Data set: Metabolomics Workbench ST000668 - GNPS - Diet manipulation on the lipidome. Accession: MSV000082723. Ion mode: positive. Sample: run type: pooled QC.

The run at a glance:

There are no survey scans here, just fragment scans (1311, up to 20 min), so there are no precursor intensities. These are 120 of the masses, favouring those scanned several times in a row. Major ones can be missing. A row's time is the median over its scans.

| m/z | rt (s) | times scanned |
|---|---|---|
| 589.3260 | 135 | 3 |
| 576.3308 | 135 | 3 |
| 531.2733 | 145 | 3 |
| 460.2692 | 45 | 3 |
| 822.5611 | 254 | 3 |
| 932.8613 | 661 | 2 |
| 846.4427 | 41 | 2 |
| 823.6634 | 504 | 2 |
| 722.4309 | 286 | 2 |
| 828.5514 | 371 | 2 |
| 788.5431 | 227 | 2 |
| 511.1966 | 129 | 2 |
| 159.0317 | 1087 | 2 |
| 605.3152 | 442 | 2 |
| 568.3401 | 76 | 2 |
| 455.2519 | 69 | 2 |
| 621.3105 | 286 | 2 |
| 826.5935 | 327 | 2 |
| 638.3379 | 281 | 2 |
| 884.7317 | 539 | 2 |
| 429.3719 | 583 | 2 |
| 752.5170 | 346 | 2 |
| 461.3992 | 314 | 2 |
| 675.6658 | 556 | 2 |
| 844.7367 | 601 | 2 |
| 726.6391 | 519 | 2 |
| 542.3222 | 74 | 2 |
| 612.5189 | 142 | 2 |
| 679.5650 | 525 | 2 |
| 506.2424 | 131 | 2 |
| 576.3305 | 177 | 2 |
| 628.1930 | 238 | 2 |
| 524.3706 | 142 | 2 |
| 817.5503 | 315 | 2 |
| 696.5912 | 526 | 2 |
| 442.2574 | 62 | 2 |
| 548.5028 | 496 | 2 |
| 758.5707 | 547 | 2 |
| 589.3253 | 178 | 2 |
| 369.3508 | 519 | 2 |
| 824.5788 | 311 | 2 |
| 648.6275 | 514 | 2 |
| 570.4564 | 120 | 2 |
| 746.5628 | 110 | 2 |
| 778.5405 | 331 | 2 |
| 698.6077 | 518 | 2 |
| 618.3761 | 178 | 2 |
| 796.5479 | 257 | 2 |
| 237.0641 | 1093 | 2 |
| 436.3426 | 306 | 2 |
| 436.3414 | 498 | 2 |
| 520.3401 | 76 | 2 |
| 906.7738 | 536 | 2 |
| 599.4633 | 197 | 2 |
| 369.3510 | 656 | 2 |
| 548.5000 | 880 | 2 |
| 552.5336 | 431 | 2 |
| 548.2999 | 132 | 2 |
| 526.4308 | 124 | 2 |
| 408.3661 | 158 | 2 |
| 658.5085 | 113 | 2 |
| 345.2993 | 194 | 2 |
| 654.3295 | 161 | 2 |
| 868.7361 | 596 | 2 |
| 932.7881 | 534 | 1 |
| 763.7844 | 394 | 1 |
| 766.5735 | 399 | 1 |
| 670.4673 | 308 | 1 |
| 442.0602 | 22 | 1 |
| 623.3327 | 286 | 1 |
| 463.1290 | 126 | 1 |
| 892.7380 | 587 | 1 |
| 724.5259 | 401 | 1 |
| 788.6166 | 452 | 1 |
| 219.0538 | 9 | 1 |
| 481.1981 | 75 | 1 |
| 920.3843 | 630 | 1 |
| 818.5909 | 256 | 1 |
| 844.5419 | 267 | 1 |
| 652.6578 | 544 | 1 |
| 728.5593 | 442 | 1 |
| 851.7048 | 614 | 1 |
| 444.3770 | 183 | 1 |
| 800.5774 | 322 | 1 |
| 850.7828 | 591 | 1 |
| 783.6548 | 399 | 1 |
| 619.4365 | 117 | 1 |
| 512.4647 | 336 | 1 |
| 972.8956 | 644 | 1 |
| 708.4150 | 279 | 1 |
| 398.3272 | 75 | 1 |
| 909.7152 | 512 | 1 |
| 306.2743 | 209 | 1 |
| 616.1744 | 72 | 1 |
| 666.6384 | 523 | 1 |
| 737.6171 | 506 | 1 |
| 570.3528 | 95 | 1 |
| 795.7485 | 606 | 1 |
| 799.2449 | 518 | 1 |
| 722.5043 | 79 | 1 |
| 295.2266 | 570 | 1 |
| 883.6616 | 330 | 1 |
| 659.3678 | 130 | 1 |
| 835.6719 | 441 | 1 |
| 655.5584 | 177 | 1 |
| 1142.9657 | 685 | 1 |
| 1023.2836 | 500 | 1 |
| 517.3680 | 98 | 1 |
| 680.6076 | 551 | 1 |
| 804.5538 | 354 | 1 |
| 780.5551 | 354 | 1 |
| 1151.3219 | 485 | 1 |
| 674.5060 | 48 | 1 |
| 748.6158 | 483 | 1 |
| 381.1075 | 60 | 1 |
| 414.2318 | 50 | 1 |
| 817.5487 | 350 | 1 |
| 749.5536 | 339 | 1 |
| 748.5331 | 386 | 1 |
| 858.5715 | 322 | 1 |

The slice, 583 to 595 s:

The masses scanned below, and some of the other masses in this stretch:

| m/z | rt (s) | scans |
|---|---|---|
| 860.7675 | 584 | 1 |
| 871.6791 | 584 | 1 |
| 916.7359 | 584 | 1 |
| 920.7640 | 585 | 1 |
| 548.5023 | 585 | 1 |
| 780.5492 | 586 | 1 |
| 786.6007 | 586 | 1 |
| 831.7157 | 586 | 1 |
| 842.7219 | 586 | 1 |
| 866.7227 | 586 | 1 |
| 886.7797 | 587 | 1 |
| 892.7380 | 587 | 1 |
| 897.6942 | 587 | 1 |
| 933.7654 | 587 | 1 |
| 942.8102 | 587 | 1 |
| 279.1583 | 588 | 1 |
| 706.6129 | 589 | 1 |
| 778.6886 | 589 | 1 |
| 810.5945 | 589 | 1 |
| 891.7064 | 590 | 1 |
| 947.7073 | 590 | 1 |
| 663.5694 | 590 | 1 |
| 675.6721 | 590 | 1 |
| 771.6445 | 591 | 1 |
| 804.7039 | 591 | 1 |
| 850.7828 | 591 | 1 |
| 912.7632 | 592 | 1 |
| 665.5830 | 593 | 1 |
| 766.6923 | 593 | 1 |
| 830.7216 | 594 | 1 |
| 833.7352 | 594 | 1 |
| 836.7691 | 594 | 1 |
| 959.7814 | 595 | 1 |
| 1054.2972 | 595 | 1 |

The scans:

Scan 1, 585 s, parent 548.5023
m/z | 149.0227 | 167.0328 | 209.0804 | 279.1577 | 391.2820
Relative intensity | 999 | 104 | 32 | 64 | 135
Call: Composition C35H66NO3+; not identified further. A better scan would help confirm this.

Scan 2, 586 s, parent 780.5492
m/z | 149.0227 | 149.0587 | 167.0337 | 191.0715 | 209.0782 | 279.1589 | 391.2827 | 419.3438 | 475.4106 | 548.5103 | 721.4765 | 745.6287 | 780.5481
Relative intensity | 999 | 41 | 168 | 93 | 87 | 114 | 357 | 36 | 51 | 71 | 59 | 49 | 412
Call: A weak lead: PC 34:2, C42H80NO8P, [M+Na]+. Estimated probability 0.56.
Peaks: 149.0227 C8H5O3+ | 149.0587 C9H9O2+ | 167.0337 C8H7O4+ | 209.0782 C9H14NaO4+ | 279.1589 C16H23O4+ | 721.4765 C39H71NaO8P+ (loss of C3H9N) | 780.5481 C42H80NNaO8P+ (precursor)

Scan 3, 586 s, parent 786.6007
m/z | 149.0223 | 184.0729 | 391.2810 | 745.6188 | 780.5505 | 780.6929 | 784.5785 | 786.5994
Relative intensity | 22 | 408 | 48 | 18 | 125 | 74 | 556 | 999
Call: phosphatidylcholine; PC 36:2; C44H84NO8P; [M+H]+.
Peaks: 184.0729 C5H15NO4P+ | 391.2810 C24H39O4+ | 786.5994 C44H85NO8P+ (precursor)

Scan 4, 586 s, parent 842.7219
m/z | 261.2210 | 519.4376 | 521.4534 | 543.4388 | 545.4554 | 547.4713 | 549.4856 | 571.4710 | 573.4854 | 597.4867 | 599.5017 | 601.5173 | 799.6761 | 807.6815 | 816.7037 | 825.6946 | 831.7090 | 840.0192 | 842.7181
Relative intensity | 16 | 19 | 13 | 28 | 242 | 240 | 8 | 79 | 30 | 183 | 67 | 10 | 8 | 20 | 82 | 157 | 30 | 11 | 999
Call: Composition C53H96NO6+; not identified further. Estimated probability 1.00. Likely class: Glycerolipids.
Peaks: 261.2210 C18H29O+ | 519.4376 C33H59O4+ | 521.4534 C33H61O4+ | 543.4388 C35H59O4+ | 545.4554 C35H61O4+ | 547.4713 C35H63O4+ | 571.4710 C37H63O4+ | 573.4854 C37H65O4+ | 597.4867 C39H65O4+ | 599.5017 C39H67O4+ | 601.5173 C39H69O4+ | 807.6815 C53H91O5+ (loss of H2O + NH3) | 816.7037 C51H94NO6+ (loss of C2H2) | 825.6946 C53H93O6+ (loss of NH3) | 842.7181 C53H96NO6+ (precursor)

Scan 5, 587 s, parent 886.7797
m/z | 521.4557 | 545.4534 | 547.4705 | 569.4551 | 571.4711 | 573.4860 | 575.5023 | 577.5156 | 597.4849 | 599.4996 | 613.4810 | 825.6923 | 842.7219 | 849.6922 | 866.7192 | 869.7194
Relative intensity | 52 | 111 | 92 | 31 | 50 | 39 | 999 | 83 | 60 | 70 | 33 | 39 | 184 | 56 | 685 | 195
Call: triacylglycerol; TG 53:4; C56H100O6; [M+NH4]+.
Peaks: 521.4557 C33H61O4+ | 545.4534 C35H61O4+ | 547.4705 C35H63O4+ | 571.4711 C37H63O4+ | 575.5023 C37H67O4+ | 577.5156 C37H69O4+ | 599.4996 C39H67O4+ | 842.7219 C53H96NO6+ (loss of C3H8)

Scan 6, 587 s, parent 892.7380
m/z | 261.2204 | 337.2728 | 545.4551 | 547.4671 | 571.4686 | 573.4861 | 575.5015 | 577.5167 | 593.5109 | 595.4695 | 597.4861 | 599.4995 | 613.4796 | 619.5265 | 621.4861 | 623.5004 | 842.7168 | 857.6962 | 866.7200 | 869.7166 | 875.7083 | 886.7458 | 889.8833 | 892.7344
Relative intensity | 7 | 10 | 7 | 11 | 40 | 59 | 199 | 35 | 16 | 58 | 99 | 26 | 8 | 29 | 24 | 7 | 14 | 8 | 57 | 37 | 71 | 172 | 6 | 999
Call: Composition C57H98NO6+; not identified further. Estimated probability 0.99. Likely class: Glycerolipids.
Peaks: 337.2728 C21H37O3+ | 547.4671 C35H63O4+ | 571.4686 C37H63O4+ | 573.4861 C37H65O4+ | 575.5015 C37H67O4+ | 577.5167 C37H69O4+ | 593.5109 C37H69O5+ | 595.4695 C39H63O4+ | 597.4861 C39H65O4+ | 599.4995 C39H67O4+ | 613.4796 C39H65O5+ | 619.5265 C39H71O5+ | 621.4861 C41H65O4+ | 842.7168 C53H96NO6+ (loss of C4H2) | 857.6962 C57H93O5+ (loss of H2O + NH3) | 866.7200 C55H96NO6+ (loss of C2H2) | 875.7083 C57H95O6+ (loss of NH3) | 892.7344 C57H98NO6+ (precursor)

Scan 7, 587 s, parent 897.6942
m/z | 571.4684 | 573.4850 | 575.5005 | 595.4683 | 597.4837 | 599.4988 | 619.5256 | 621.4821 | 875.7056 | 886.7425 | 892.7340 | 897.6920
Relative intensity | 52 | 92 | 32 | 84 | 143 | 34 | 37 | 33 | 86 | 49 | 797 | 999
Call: Composition C57H94NaO6+; not identified further.

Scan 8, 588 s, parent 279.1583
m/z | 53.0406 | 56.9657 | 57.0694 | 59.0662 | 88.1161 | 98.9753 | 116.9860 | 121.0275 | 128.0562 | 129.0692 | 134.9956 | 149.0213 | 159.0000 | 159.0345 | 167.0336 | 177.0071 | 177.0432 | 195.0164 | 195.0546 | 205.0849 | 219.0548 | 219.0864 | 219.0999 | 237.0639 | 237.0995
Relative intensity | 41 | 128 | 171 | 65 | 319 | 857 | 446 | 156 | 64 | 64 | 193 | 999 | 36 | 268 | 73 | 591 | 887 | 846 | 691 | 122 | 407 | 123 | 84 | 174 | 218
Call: Composition C16H23O4+; not identified further. Some main peaks are unassigned, so the spectrum may be mixed.

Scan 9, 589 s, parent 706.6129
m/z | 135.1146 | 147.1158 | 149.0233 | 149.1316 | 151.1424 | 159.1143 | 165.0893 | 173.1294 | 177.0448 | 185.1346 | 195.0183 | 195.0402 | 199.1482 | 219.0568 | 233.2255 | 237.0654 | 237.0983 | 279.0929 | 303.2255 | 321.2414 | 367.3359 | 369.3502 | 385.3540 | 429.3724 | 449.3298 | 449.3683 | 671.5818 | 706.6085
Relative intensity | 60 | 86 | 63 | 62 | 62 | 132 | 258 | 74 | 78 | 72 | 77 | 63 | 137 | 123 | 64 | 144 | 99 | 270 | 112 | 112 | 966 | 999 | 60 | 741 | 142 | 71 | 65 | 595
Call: Probably CE 20:4;O, C47H76O3, as [M+NH4]+. Estimated probability 0.74.
Peaks: 147.1158 C11H15+ | 149.0233 C8H5O3+ | 149.1316 C11H17+ | 199.1482 C15H19+ | 233.2255 C17H29+ | 321.2414 C20H33O3+ | 367.3359 C27H43+ | 369.3502 C27H45+ | 429.3724 C29H49O2+ | 449.3298 C30H43NO2+• | 706.6085 C47H80NO3+ (precursor)

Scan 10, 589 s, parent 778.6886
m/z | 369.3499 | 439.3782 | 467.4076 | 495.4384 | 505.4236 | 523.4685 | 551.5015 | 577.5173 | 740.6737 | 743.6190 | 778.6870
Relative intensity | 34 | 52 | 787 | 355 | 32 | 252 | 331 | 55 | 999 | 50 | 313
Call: Composition C48H92NO6+; not identified further. Estimated probability 0.93. Likely class: Glycerolipids.
Peaks: 439.3782 C27H51O4+ | 467.4076 C29H55O4+ | 495.4384 C31H59O4+ | 523.4685 C33H63O4+ | 551.5015 C35H67O4+ | 577.5173 C37H69O4+ | 740.6737 C45H90NO6+ (loss of C3H2) | 778.6870 C48H92NO6+ (precursor)

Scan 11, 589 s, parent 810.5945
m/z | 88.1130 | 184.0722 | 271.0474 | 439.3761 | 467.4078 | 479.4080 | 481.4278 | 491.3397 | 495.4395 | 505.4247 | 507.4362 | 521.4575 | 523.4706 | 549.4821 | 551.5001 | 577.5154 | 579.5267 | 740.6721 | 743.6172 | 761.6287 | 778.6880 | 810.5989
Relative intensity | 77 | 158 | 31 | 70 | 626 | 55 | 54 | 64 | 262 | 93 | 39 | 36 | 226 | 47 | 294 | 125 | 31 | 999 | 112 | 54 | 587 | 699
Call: Best ion formula, uncertain: C46H85NO8P+. A better scan would help confirm this.

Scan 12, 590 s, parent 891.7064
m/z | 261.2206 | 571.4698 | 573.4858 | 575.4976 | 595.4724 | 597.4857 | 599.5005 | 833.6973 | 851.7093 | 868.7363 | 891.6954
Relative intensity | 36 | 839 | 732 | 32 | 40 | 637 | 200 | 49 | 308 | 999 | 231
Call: Best ion formula, uncertain: C55H96NaO7+. Estimated probability 0.89. Likely class: Glycerolipids. This ion alone may not settle the call.

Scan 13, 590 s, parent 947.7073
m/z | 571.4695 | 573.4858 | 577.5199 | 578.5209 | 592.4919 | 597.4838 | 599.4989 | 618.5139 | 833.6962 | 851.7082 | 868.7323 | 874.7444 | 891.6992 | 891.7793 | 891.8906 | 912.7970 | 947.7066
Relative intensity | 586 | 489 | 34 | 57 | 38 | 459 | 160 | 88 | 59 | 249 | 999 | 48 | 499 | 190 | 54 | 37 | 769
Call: Best ion formula, uncertain: C61H96NaO6+.
Peaks: 868.7323 C59H96O4+• | 947.7066 C61H96NaO6+ (precursor)

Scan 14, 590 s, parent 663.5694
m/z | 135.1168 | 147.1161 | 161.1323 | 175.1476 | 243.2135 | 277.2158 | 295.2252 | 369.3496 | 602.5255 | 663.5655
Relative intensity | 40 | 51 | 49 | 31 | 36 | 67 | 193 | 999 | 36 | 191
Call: C45H75O3+; most likely C45H74O3 as [M+H]+. No structure assigned. Estimated probability 0.99. Likely class: Steroids and steroid derivatives.
Peaks: 135.1168 C10H15+ | 147.1161 C11H15+ | 161.1323 C12H17+ | 277.2158 C18H29O2+ | 295.2252 C18H31O3+ | 369.3496 C27H45+ | 663.5655 C45H75O3+ (precursor)
Ranked candidates for C45H74O3 [M+H]+: CCCCCc1oc(CCCCCCC(=O)OC2CCC3(C)C(=CCC4C3CCC3(C)C(C(C)CCCC(C)C)CCC43)C2)c(C)c1C: 0.14 | other: 0.86

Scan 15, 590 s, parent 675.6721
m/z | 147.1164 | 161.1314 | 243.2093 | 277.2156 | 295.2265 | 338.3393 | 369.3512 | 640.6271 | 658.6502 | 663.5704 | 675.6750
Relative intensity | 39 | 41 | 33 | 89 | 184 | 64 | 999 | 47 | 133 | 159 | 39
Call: Formula candidates: C44H87N2O2+ 0.16.

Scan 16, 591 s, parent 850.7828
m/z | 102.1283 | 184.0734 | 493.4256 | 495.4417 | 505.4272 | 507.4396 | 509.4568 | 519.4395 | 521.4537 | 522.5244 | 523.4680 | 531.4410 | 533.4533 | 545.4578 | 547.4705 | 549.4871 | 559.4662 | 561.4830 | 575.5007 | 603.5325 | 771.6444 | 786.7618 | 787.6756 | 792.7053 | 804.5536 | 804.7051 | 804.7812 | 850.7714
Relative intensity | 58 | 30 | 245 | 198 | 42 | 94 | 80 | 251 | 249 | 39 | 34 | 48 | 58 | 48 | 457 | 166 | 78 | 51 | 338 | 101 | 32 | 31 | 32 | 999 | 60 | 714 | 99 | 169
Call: Best ion formula, uncertain: C53H104NO6+.

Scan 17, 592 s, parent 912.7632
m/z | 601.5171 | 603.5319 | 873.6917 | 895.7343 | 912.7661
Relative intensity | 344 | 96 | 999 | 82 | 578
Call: Best ion formula, uncertain: C57H102NO7+. Some main peaks are unassigned, so the spectrum may be mixed.

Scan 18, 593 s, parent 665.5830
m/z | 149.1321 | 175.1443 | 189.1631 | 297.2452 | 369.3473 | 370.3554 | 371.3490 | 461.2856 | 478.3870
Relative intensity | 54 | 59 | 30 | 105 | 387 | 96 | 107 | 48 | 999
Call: Formula candidates: C40H77N2O5+ 0.13. By mass alone: 149.1321 C11H17+.

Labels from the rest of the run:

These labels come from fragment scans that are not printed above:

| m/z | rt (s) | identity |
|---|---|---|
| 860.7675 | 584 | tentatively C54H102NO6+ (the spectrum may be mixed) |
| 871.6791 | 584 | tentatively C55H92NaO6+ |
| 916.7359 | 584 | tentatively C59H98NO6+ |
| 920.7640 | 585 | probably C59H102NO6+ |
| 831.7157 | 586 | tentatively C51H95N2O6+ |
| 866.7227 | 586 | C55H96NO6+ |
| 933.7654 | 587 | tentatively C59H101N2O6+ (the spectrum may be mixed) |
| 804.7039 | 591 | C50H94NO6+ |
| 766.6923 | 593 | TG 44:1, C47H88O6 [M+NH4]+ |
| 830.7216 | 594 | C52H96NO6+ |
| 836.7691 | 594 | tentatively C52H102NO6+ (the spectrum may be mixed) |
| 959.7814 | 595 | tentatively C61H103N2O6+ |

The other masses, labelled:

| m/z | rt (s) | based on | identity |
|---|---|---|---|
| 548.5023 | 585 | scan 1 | probably C35H66NO3+ |
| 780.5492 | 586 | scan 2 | tentatively PC 34:2, C42H80NO8P [M+Na]+ |
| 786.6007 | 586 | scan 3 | PC 36:2, C44H84NO8P [M+H]+ |
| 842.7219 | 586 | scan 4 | C53H96NO6+ |
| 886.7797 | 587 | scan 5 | TG 53:4, C56H100O6 [M+NH4]+ |
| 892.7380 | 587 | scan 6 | C57H98NO6+ |
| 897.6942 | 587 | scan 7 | probably C57H94NaO6+ |
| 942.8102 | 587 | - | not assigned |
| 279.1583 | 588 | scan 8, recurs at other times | probably C16H23O4+ (the spectrum may be mixed) (perhaps background, or a peak's tail) |
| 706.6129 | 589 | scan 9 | likely CE 20:4;O, C47H76O3 [M+NH4]+ |
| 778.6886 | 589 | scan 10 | C48H92NO6+ |
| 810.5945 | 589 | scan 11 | tentatively C46H85NO8P+ |
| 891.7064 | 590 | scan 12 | tentatively C55H96NaO7+ |
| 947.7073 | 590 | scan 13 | tentatively C61H96NaO6+ |
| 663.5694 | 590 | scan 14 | probably C45H74O3 [M+H]+ |
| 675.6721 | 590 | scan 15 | not assigned |
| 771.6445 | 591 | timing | probably [M+Na]+ of the molecule that gives 766.6923 (TG 44:1) |
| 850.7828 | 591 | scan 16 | tentatively C53H104NO6+ |
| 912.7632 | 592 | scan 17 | tentatively C57H102NO7+ (the spectrum may be mixed) |
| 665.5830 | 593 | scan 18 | not assigned |
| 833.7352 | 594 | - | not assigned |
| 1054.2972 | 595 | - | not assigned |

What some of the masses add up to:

- At 593 s, 2 masses probably come from one molecule, TG 44:1 (C47H88O6): 766.6923 [M+NH4]+ and 771.6445 [M+Na]+.